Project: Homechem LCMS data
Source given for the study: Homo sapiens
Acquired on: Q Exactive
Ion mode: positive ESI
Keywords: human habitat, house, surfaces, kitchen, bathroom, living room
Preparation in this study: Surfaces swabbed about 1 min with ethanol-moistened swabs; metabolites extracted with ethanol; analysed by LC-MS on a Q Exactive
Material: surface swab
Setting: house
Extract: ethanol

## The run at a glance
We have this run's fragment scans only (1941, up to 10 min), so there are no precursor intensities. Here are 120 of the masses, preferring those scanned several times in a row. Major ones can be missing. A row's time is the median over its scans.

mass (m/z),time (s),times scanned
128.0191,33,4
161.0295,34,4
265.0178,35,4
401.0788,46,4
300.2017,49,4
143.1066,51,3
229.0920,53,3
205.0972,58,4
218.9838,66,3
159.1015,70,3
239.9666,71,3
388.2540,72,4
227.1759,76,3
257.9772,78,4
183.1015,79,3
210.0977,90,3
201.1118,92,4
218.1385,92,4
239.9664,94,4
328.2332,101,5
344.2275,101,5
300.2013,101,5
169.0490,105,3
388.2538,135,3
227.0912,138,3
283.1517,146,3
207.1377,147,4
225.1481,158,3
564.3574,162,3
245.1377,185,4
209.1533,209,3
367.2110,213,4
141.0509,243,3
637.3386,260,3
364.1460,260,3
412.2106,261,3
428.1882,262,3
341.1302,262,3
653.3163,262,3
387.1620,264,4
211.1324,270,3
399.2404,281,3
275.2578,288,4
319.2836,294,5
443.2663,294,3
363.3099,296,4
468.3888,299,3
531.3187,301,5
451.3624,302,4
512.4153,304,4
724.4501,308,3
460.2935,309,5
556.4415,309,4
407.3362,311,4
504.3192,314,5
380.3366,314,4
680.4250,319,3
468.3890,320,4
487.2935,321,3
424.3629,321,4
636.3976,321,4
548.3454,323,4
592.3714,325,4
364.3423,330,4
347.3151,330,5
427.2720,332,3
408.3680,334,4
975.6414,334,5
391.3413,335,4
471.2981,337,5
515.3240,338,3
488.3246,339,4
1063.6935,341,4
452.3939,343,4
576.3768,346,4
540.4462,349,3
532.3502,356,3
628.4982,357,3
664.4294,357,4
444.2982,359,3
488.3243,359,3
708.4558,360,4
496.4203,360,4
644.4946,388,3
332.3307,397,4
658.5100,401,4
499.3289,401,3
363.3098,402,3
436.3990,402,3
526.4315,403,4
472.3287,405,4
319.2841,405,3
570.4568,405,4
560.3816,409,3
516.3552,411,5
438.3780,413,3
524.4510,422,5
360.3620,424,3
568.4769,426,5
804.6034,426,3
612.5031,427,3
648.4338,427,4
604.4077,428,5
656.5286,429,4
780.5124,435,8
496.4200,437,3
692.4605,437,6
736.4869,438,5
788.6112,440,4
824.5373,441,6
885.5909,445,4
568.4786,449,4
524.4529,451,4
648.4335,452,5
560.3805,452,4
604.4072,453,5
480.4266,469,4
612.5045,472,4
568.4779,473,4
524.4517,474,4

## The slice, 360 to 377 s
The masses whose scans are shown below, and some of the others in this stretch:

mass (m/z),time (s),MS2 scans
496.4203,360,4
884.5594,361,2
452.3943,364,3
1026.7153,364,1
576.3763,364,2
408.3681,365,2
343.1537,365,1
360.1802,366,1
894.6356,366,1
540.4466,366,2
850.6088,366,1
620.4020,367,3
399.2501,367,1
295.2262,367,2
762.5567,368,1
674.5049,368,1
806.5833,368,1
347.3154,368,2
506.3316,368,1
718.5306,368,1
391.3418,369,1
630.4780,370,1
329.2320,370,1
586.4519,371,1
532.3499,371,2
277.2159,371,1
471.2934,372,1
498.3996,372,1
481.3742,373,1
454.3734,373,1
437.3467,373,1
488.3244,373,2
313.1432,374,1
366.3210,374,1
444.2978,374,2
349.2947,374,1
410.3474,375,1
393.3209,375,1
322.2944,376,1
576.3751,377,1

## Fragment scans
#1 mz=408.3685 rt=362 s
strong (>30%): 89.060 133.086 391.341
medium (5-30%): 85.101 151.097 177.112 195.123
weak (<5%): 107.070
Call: Tentatively 2-[2-[2-(2-tetradecoxyethoxy)ethoxy]ethoxy]ethanol, CCCCCCCCCCCCCCOCCOCCOCCOCCO or a related isomer (C22H46O5, [M+NH4]+). Estimated probability 0.69.
Peak formulas, by exact mass:
- 391.341 C22H47O5+
- 195.123 C8H19O5+
- 151.097 C6H15O4+
- 107.070 C4H11O3+
- 85.101 C6H13+

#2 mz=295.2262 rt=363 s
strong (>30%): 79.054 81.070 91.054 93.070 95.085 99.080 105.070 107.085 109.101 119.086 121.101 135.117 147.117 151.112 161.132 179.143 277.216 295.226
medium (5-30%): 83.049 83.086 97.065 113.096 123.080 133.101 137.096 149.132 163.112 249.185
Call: Composition C18H31O3+; not identified further. Estimated probability 1.00.
Peak formulas, by exact mass:
- 295.226 C18H31O3+ (precursor)
- 277.216 C18H29O2+
- 249.185 C16H25O2+
- 179.143 C12H19O+
- 163.112 C11H15O+
- 161.132 C12H17+
- 151.112 C10H15O+
- 149.132 C11H17+
- 147.117 C11H15+
- 137.096 C9H13O+
- 135.117 C10H15+
- 123.080 C8H11O+
- 121.101 C9H13+
- 119.086 C9H11+
- 113.096 C7H13O+
- 109.101 C8H13+
- 107.085 C8H11+
- 105.070 C8H9+
- 99.080 C6H11O+
- 97.065 C6H9O+
- 95.085 C7H11+
- 93.070 C7H9+
- 91.054 C7H7+
- 83.086 C6H11+
- 83.049 C5H7O+
- 81.070 C6H9+
- 79.054 C6H7+

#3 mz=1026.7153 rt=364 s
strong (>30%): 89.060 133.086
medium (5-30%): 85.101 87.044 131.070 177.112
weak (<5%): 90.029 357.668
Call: Best ion formula, uncertain: C49H104NO20+. Estimated probability 0.70.
Peak formulas, by exact mass:
- 177.112 C8H17O4+
- 131.070 C6H11O3+
- 89.060 C4H9O2+
- 87.044 C4H7O2+
- 85.101 C6H13+
Ranked candidates for C49H100O20 [M+NH4]+:
- CCCCCCCCCCCOCCOCCOCCOCCOCCOCCOCCOCCOCCOCCOCCOCCOCCOCCOCCOCCOCCOCCOCCO (45%)
- none of these (55%)

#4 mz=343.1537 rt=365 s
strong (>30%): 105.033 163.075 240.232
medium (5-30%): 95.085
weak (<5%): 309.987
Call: Tentatively Di(propylene glycol) dibenzoate, CC(COCC(C)OC(=O)c1ccccc1)OC(=O)c1ccccc1 (C20H22O5, [M+H]+). Estimated probability 0.58. Class: Benzene and substituted derivatives.
Peak formulas, by exact mass:
- 163.075 C10H11O2+
- 105.033 C7H5O+
- 95.085 C7H11+
Ranked candidates for C20H22O5 [M+H]+:
- Di(propylene glycol) dibenzoate, CC(COCC(C)OC(=O)c1ccccc1)OC(=O)c1ccccc1 (58%)
- 2-(2-benzoyloxypropoxy)propyl benzoate, CC(COC(=O)c1ccccc1)OCC(C)OC(=O)c1ccccc1 (11%)
- 3-(3-benzoyloxypropoxy)propyl benzoate, O=C(OCCCOCCCOC(=O)c1ccccc1)c1ccccc1 (10%)
- 2-(1-benzoyloxypropan-2-yloxy)propyl benzoate, CC(COC(=O)c1ccccc1)OC(C)COC(=O)c1ccccc1 (9%)
- none of these (12%)

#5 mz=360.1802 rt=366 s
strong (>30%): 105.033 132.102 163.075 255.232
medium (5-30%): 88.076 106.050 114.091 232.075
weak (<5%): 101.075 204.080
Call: Elutes with scan 4, and together they fit one molecule, C20H22O5, as [M+H]+ there and [M+NH4]+ here. That would make the ion C20H26NO5+.
Peak formulas, by exact mass:
- 163.075 C10H11O2+
- 132.102 C6H14NO2+
- 114.091 C6H12NO+
- 106.050 C3H8NO3+
- 105.033 C7H5O+
- 88.076 C4H10NO+
Ranked candidates for C20H22O5 [M+NH4]+:
- Di(propylene glycol) dibenzoate, CC(COCC(C)OC(=O)c1ccccc1)OC(=O)c1ccccc1 (12%)
- 2-(2-benzoyloxypropoxy)propyl benzoate, CC(COC(=O)c1ccccc1)OCC(C)OC(=O)c1ccccc1 (7%)
- none of these (81%)

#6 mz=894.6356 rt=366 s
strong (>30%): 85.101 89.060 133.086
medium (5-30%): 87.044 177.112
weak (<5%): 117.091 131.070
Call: Tentatively CCCCCCCCCCCOCCOCCOCCOCCOCCOCCOCCOCCOCCOCCOCCOCCOCCOCCOCCOCCO or a related isomer (C43H88O17, [M+NH4]+). Estimated probability 0.70. Class: Organooxygen compounds.
Peak formulas, by exact mass:
- 177.112 C8H17O4+
- 131.070 C6H11O3+
- 117.091 C6H13O2+
- 89.060 C4H9O2+
- 87.044 C4H7O2+
- 85.101 C6H13+

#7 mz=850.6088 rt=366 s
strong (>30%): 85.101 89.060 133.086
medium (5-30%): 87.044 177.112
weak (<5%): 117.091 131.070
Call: Tentatively CCCCCCCCCCCOCCOCCOCCOCCOCCOCCOCCOCCOCCOCCOCCOCCOCCOCCOCCO or a related isomer (C41H84O16, [M+NH4]+). Estimated probability 0.52.
Peak formulas, by exact mass:
- 177.112 C8H17O4+
- 131.070 C6H11O3+
- 117.091 C6H13O2+
- 89.060 C4H9O2+
- 87.044 C4H7O2+
- 85.101 C6H13+
Ranked candidates for C41H84O16 [M+NH4]+:
- CCCCCCCCCCCOCCOCCOCCOCCOCCOCCOCCOCCOCCOCCOCCOCCOCCOCCOCCO (40%)
- none of these (60%)

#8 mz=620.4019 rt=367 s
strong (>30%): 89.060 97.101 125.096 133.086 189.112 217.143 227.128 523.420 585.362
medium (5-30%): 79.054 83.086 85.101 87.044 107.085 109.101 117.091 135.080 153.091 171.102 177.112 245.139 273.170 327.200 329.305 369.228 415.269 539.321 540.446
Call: Best ion formula, uncertain: C31H58NO11+. A better scan would help confirm this. Estimated probability 0.69.
Peak formulas, by exact mass:
- 585.362 C31H53O10+
- 539.321 C29H47O9+
- 415.269 C22H39O7+
- 369.228 C20H33O6+
- 329.305 C20H41O3+
- 327.200 C14H31O8+
- 273.170 C14H25O5+
- 245.139 C12H21O5+
- 227.128 C12H19O4+
- 217.143 C11H21O4+
- 189.112 C9H17O4+
- 177.112 C8H17O4+
- 171.102 C9H15O3+
- 153.091 C9H13O2+
- 135.080 C9H11O+
- 125.096 C8H13O+
- 117.091 C6H13O2+
- 109.101 C8H13+
- 107.085 C8H11+
- 97.101 C7H13+
- 89.060 C4H9O2+
- 87.044 C4H7O2+
- 85.101 C6H13+
- 83.086 C6H11+
- 79.054 C6H7+

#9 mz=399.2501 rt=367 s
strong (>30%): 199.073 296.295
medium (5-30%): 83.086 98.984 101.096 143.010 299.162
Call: [M+H]+ of C18H39O7P: Tri(butoxyethyl)phosphate, CCCCOCCOP(=O)(OCCOCCCC)OCCOCCCC.

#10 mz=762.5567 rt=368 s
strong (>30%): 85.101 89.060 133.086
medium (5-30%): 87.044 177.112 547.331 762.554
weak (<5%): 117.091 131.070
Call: Best ion formula, uncertain: C37H80NO14+. Estimated probability 0.60.
Peak formulas, by exact mass:
- 762.554 C37H80NO14+ (precursor)
- 547.331 C24H51O13+
- 177.112 C8H17O4+
- 131.070 C6H11O3+
- 117.091 C6H13O2+
- 89.060 C4H9O2+
- 87.044 C4H7O2+
- 85.101 C6H13+
Ranked candidates for C37H76O14 [M+NH4]+:
- CCCCCCCCCCOCC(C)OCCOCCOCCOCCOCCOCCOCCOCCOCCOCCOCCOCCO (in silico) (12%)
- CCCCCCCCCCCOCCOCCOCCOCCOCCOCCOCCOCCOCCOCCOCCOCCOCCO (3%)
- none of these (85%)

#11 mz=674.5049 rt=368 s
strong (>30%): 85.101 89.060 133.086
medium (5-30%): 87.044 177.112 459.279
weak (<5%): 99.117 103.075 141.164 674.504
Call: Tentatively CCCCCCCCCCCOCCOCCOCCOCCOCCOCCOCCOCCOCCOCCOCCO or a related isomer (C33H68O12, [M+NH4]+). Estimated probability 0.60. Class: Organooxygen compounds.
Peak formulas, by exact mass:
- 674.504 C33H72NO12+ (precursor)
- 459.279 C20H43O11+
- 177.112 C8H17O4+
- 141.164 C10H21+
- 103.075 C5H11O2+
- 99.117 C7H15+
- 89.060 C4H9O2+
- 87.044 C4H7O2+
- 85.101 C6H13+

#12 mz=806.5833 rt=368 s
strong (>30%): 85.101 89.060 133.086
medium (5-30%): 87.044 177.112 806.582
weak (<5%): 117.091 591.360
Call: C39H84NO15+; most likely C39H80O15 as [M+NH4]+. No structure assigned. Estimated probability 0.72.
Peak formulas, by exact mass:
- 806.582 C39H84NO15+ (precursor)
- 177.112 C8H17O4+
- 117.091 C6H13O2+
- 89.060 C4H9O2+
- 87.044 C4H7O2+
- 85.101 C6H13+

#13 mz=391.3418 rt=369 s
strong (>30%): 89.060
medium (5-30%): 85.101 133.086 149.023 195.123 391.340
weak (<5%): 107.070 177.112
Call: Appears at about the same time as scan 1, and together they fit one molecule, C22H46O5, as [M+NH4]+ there and [M+H]+ here. Tentatively 2-[2-[2-(2-tetradecoxyethoxy)ethoxy]ethoxy]ethanol, CCCCCCCCCCCCCCOCCOCCOCCOCCO or a related isomer (C22H46O5, [M+H]+). Estimated probability 0.70.
Peak formulas, by exact mass:
- 391.340 C22H47O5+ (precursor)
- 195.123 C8H19O5+
- 107.070 C4H11O3+
- 85.101 C6H13+

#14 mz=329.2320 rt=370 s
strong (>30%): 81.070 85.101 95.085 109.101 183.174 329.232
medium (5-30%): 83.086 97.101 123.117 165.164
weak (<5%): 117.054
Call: Best ion formula, uncertain: C18H33O5+. Estimated probability 0.87.
Peak formulas, by exact mass:
- 329.232 C18H33O5+ (precursor)
- 183.174 C12H23O+
- 165.164 C12H21+
- 123.117 C9H15+
- 117.054 C5H9O3+
- 109.101 C8H13+
- 97.101 C7H13+
- 95.085 C7H11+
- 85.101 C6H13+
- 83.086 C6H11+
- 81.070 C6H9+

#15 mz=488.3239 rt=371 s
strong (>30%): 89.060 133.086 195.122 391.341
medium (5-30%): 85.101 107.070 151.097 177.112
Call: Likely CCCCCCCCCCCCCCOCCOCCOCCOCCOS(=O)(=O)O or a close isomer (C22H46O8S, [M+NH4]+). Estimated probability 0.74.
Peak formulas, by exact mass:
- 391.341 C22H47O5+
- 195.122 C8H19O5+
- 177.112 C8H17O4+
- 151.097 C6H15O4+
- 107.070 C4H11O3+
- 89.060 C4H9O2+
- 85.101 C6H13+

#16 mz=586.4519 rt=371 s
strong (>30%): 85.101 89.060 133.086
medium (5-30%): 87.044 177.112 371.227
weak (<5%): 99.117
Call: Tentatively CCCCCCCCCCCOCCOCCOCCOCCOCCOCCOCCOCCOCCO or a related isomer (C29H60O10, [M+NH4]+). Estimated probability 0.69.
Peak formulas, by exact mass:
- 371.227 C16H35O9+
- 177.112 C8H17O4+
- 99.117 C7H15+
- 89.060 C4H9O2+
- 87.044 C4H7O2+
- 85.101 C6H13+

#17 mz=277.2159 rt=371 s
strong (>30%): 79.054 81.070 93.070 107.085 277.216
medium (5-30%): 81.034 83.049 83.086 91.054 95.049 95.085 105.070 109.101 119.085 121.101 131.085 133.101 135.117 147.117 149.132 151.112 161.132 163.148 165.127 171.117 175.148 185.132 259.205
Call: Composition C18H29O2+; not identified further. Possibly formed in the source. Estimated probability 1.00.
Peak formulas, by exact mass:
- 277.216 C18H29O2+ (precursor)
- 259.205 C18H27O+
- 175.148 C13H19+
- 165.127 C11H17O+
- 163.148 C12H19+
- 161.132 C12H17+
- 151.112 C10H15O+
- 149.132 C11H17+
- 147.117 C11H15+
- 135.117 C10H15+
- 131.085 C10H11+
- 121.101 C9H13+
- 119.085 C9H11+
- 109.101 C8H13+
- 107.085 C8H11+
- 105.070 C8H9+
- 95.085 C7H11+
- 95.049 C6H7O+
- 93.070 C7H9+
- 91.054 C7H7+
- 83.086 C6H11+
- 83.049 C5H7O+
- 81.070 C6H9+
- 81.034 C5H5O+
- 79.054 C6H7+

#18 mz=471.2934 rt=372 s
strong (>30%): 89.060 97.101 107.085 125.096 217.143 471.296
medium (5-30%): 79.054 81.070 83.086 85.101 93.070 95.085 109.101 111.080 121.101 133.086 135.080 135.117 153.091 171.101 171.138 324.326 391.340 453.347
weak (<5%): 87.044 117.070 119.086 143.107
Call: Small ions: 171.138 C10H19O2+, 171.101 C9H15O3+, 135.117 C10H15+, 135.080 C9H11O+, 125.096 C8H13O+, 121.101 C9H13+, 111.080 C7H11O+, 109.101 C8H13+, 107.085 C8H11+, 97.101 C7H13+, 95.085 C7H11+, 93.070 C7H9+, 89.060 C4H9O2+, 85.101 C6H13+, 83.086 C6H11+, 81.070 C6H9+, 79.054 C6H7+. Often a marker: 89.060 (polyethylene glycol unit); isomers are possible. Candidate ion formulas, none certain: C25H43O8+, score 0.25.

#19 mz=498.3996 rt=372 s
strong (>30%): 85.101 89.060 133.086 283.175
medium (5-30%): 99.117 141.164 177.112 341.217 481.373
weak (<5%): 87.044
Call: Tentatively CCCCCCCCCCCOCCOCCOCCOCCOCCOCCOCCO or a related isomer (C25H52O8, [M+NH4]+). Estimated probability 0.53.
Peak formulas, by exact mass:
- 481.373 C25H53O8+
- 341.217 C15H33O8+
- 283.175 C12H27O7+
- 177.112 C8H17O4+
- 141.164 C10H21+
- 99.117 C7H15+
- 89.060 C4H9O2+
- 87.044 C4H7O2+
- 85.101 C6H13+

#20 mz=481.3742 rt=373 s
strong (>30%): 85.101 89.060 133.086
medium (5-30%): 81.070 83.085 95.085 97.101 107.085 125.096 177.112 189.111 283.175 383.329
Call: Comes out with scan 19, and the two masses fit one molecule, C25H52O8, as [M+NH4]+ there and [M+H]+ here. That would make the ion C25H53O8+.
Peak formulas, by exact mass:
- 283.175 C12H27O7+
- 189.111 C9H17O4+
- 177.112 C8H17O4+
- 125.096 C8H13O+
- 107.085 C8H11+
- 97.101 C7H13+
- 95.085 C7H11+
- 89.060 C4H9O2+
- 85.101 C6H13+
- 83.085 C6H11+
- 81.070 C6H9+

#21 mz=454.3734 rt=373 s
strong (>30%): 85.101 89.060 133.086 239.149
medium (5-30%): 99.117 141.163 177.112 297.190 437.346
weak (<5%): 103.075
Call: C23H52NO7+; most likely C23H48O7 as [M+NH4]+. No structure assigned. Estimated probability 0.98.
Peak formulas, by exact mass:
- 437.346 C23H49O7+
- 297.190 C13H29O7+
- 239.149 C10H23O6+
- 177.112 C8H17O4+
- 141.163 C10H21+
- 103.075 C5H11O2+
- 99.117 C7H15+
- 89.060 C4H9O2+
- 85.101 C6H13+
Ranked candidates for C23H48O7 [M+NH4]+:
- CCCCCCCCCCCOCCOCCOCCOCCOCCOCCO (10%)
- CCCCCCCCCCOCC(C)OCCOCCOCCOCCOCCO (in silico) (10%)
- none of these (80%)

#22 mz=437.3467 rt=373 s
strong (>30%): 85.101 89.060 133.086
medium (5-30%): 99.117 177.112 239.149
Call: Elutes with scan 21, and together they fit one molecule, C23H48O7, as [M+NH4]+ there and [M+H]+ here. Tentatively CCCCCCCCCCCOCCOCCOCCOCCOCCOCCO or a related isomer (C23H48O7, [M+H]+). Estimated probability 0.57.
Peak formulas, by exact mass:
- 239.149 C10H23O6+
- 177.112 C8H17O4+
- 99.117 C7H15+
- 89.060 C4H9O2+
- 85.101 C6H13+

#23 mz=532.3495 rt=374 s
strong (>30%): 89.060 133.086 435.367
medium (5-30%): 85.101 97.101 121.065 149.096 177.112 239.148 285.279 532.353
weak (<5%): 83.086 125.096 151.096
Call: Tentatively CCCCCCCCCCCCCCOCCOCCOCCOCCOCCOS(=O)(=O)O or a related isomer (C24H50O9S, [M+NH4]+). Estimated probability 0.56. Class: Organic sulfuric acids and derivatives.
Peak formulas, by exact mass:
- 532.353 C24H54NO9S+ (precursor)
- 435.367 C24H51O6+
- 285.279 C18H37O2+
- 239.148 C10H23O6+
- 177.112 C8H17O4+
- 151.096 C6H15O4+
- 149.096 C10H13O+
- 125.096 C8H13O+
- 121.065 C8H9O+
- 97.101 C7H13+
- 89.060 C4H9O2+
- 85.101 C6H13+
- 83.086 C6H11+

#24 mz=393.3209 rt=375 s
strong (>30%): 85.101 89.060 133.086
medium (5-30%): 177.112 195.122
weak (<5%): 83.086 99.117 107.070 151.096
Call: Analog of Laureth-5 (CCCCCCCCCCCCOCCOCCOCCOCCOCCO); mass difference -14.0157, -CH2. Ion C21H45O6+, neutral C21H44O6. Treat the relationship as a lead only.
Peak formulas, by exact mass:
- 195.122 C8H19O5+
- 151.096 C6H15O4+
- 99.117 C7H15+
- 85.101 C6H13+
- 83.086 C6H11+

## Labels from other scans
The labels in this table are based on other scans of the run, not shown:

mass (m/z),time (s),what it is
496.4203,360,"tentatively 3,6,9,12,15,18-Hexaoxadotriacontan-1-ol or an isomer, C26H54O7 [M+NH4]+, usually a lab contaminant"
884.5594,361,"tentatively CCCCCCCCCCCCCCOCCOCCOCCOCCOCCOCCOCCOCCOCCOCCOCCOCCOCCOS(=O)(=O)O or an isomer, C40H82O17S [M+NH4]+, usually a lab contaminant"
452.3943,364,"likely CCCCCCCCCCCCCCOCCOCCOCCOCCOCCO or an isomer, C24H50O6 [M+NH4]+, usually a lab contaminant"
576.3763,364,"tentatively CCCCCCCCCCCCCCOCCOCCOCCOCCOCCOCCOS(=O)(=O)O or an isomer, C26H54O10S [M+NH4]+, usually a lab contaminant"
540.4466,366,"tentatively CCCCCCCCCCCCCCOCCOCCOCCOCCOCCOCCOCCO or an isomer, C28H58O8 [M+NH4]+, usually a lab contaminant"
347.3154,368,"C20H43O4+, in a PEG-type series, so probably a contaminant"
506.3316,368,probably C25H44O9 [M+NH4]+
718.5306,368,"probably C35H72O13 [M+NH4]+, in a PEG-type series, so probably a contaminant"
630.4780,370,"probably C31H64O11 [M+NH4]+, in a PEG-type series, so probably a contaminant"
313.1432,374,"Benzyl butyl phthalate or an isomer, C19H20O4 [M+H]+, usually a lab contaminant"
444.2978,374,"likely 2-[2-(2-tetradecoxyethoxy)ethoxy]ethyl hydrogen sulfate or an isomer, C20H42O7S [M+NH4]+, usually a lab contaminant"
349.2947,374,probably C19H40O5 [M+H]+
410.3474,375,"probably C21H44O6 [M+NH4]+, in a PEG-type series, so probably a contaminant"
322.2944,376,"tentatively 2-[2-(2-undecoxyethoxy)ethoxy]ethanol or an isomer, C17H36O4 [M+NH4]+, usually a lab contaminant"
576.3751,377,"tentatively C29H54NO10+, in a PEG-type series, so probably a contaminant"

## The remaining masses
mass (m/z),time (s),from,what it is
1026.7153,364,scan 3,tentatively C49H104NO20+
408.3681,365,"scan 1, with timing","probably [M+NH4]+ of the molecule that gives 391.3418 (C22H46O5), usually a lab contaminant"
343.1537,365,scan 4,"tentatively Di(propylene glycol) dibenzoate, C20H22O5 [M+H]+, usually a lab contaminant"
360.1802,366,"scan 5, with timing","probably [M+NH4]+ of the molecule that gives 343.1537 (tentatively Di(propylene glycol) dibenzoate), usually a lab contaminant"
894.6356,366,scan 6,"tentatively CCCCCCCCCCCOCCOCCOCCOCCOCCOCCOCCOCCOCCOCCOCCOCCOCCOCCOCCOCCO or an isomer, C43H88O17 [M+NH4]+, usually a lab contaminant"
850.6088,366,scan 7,"tentatively CCCCCCCCCCCOCCOCCOCCOCCOCCOCCOCCOCCOCCOCCOCCOCCOCCOCCOCCO or an isomer, C41H84O16 [M+NH4]+, usually a lab contaminant"
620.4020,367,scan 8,"tentatively C31H58NO11+, in a PEG-type series, so probably a contaminant"
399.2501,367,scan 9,"likely Tri(butoxyethyl)phosphate, C18H39O7P [M+H]+, usually a lab contaminant"
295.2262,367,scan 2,C18H31O3+
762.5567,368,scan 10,"tentatively C37H80NO14+, in a PEG-type series, so probably a contaminant"
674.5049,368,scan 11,"tentatively CCCCCCCCCCCOCCOCCOCCOCCOCCOCCOCCOCCOCCOCCOCCO or an isomer, C33H68O12 [M+NH4]+, usually a lab contaminant"
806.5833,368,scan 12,"probably C39H80O15 [M+NH4]+, in a PEG-type series, so probably a contaminant"
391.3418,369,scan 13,"tentatively 2-[2-[2-(2-tetradecoxyethoxy)ethoxy]ethoxy]ethanol or an isomer, C22H46O5 [M+H]+, usually a lab contaminant"
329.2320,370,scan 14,tentatively C18H33O5+
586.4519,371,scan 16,"tentatively CCCCCCCCCCCOCCOCCOCCOCCOCCOCCOCCOCCOCCO or an isomer, C29H60O10 [M+NH4]+, usually a lab contaminant"
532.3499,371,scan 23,"tentatively CCCCCCCCCCCCCCOCCOCCOCCOCCOCCOS(=O)(=O)O or an isomer, C24H50O9S [M+NH4]+, usually a lab contaminant"
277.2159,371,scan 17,C18H29O2+
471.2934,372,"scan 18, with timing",probably [M+H-H2O]+ of the molecule that gives 506.3316 (C25H44O9)
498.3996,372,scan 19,"tentatively CCCCCCCCCCCOCCOCCOCCOCCOCCOCCOCCO or an isomer, C25H52O8 [M+NH4]+, usually a lab contaminant"
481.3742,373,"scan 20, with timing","probably [M+H]+ of the molecule that gives 498.3996 (tentatively CCCCCCCCCCCOCCOCCOCCOCCOCCOCCOCCO or an isomer), usually a lab contaminant"
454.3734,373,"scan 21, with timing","probably [M+NH4]+ of the molecule that gives 437.3467 (tentatively CCCCCCCCCCCOCCOCCOCCOCCOCCOCCO or an isomer), usually a lab contaminant"
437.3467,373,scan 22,"tentatively CCCCCCCCCCCOCCOCCOCCOCCOCCOCCO or an isomer, C23H48O7 [M+H]+, usually a lab contaminant"
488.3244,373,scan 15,"likely CCCCCCCCCCCCCCOCCOCCOCCOCCOS(=O)(=O)O or an isomer, C22H46O8S [M+NH4]+, usually a lab contaminant"
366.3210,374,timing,probably [M+NH4]+ of the molecule that gives 349.2947 (C19H40O5)
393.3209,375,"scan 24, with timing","probably [M+H]+ of the molecule that gives 410.3474 (C21H44O6), in a PEG-type series, so probably a contaminant"

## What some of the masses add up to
- At 365 s, 2 masses probably come from one molecule, tentatively Di(propylene glycol) dibenzoate (C20H22O5), usually a lab contaminant: 343.1537 [M+H]+ and 360.1802 [M+NH4]+.
- At 368 s, 2 masses probably come from one molecule, C25H44O9: 506.3316 [M+NH4]+ and 471.2934 [M+H-H2O]+.
- At 369 s, 2 masses probably come from one molecule, tentatively 2-[2-[2-(2-tetradecoxyethoxy)ethoxy]ethoxy]ethanol or an isomer (C22H46O5), usually a lab contaminant: 391.3418 [M+H]+ and 408.3681 [M+NH4]+.
- At 372 s, 2 masses probably come from one molecule, tentatively CCCCCCCCCCCOCCOCCOCCOCCOCCOCCOCCO or an isomer (C25H52O8), usually a lab contaminant: 498.3996 [M+NH4]+ and 481.3742 [M+H]+.
- At 373 s, 2 masses probably come from one molecule, tentatively CCCCCCCCCCCOCCOCCOCCOCCOCCOCCO or an isomer (C23H48O7), usually a lab contaminant: 437.3467 [M+H]+ and 454.3734 [M+NH4]+.
- At 374 s, 2 masses probably come from one molecule, C19H40O5: 349.2947 [M+H]+ and 366.3210 [M+NH4]+.
- At 375 s, 2 masses probably come from one molecule, C21H44O6, in a PEG-type series, so probably a contaminant: 410.3474 [M+NH4]+ and 393.3209 [M+H]+.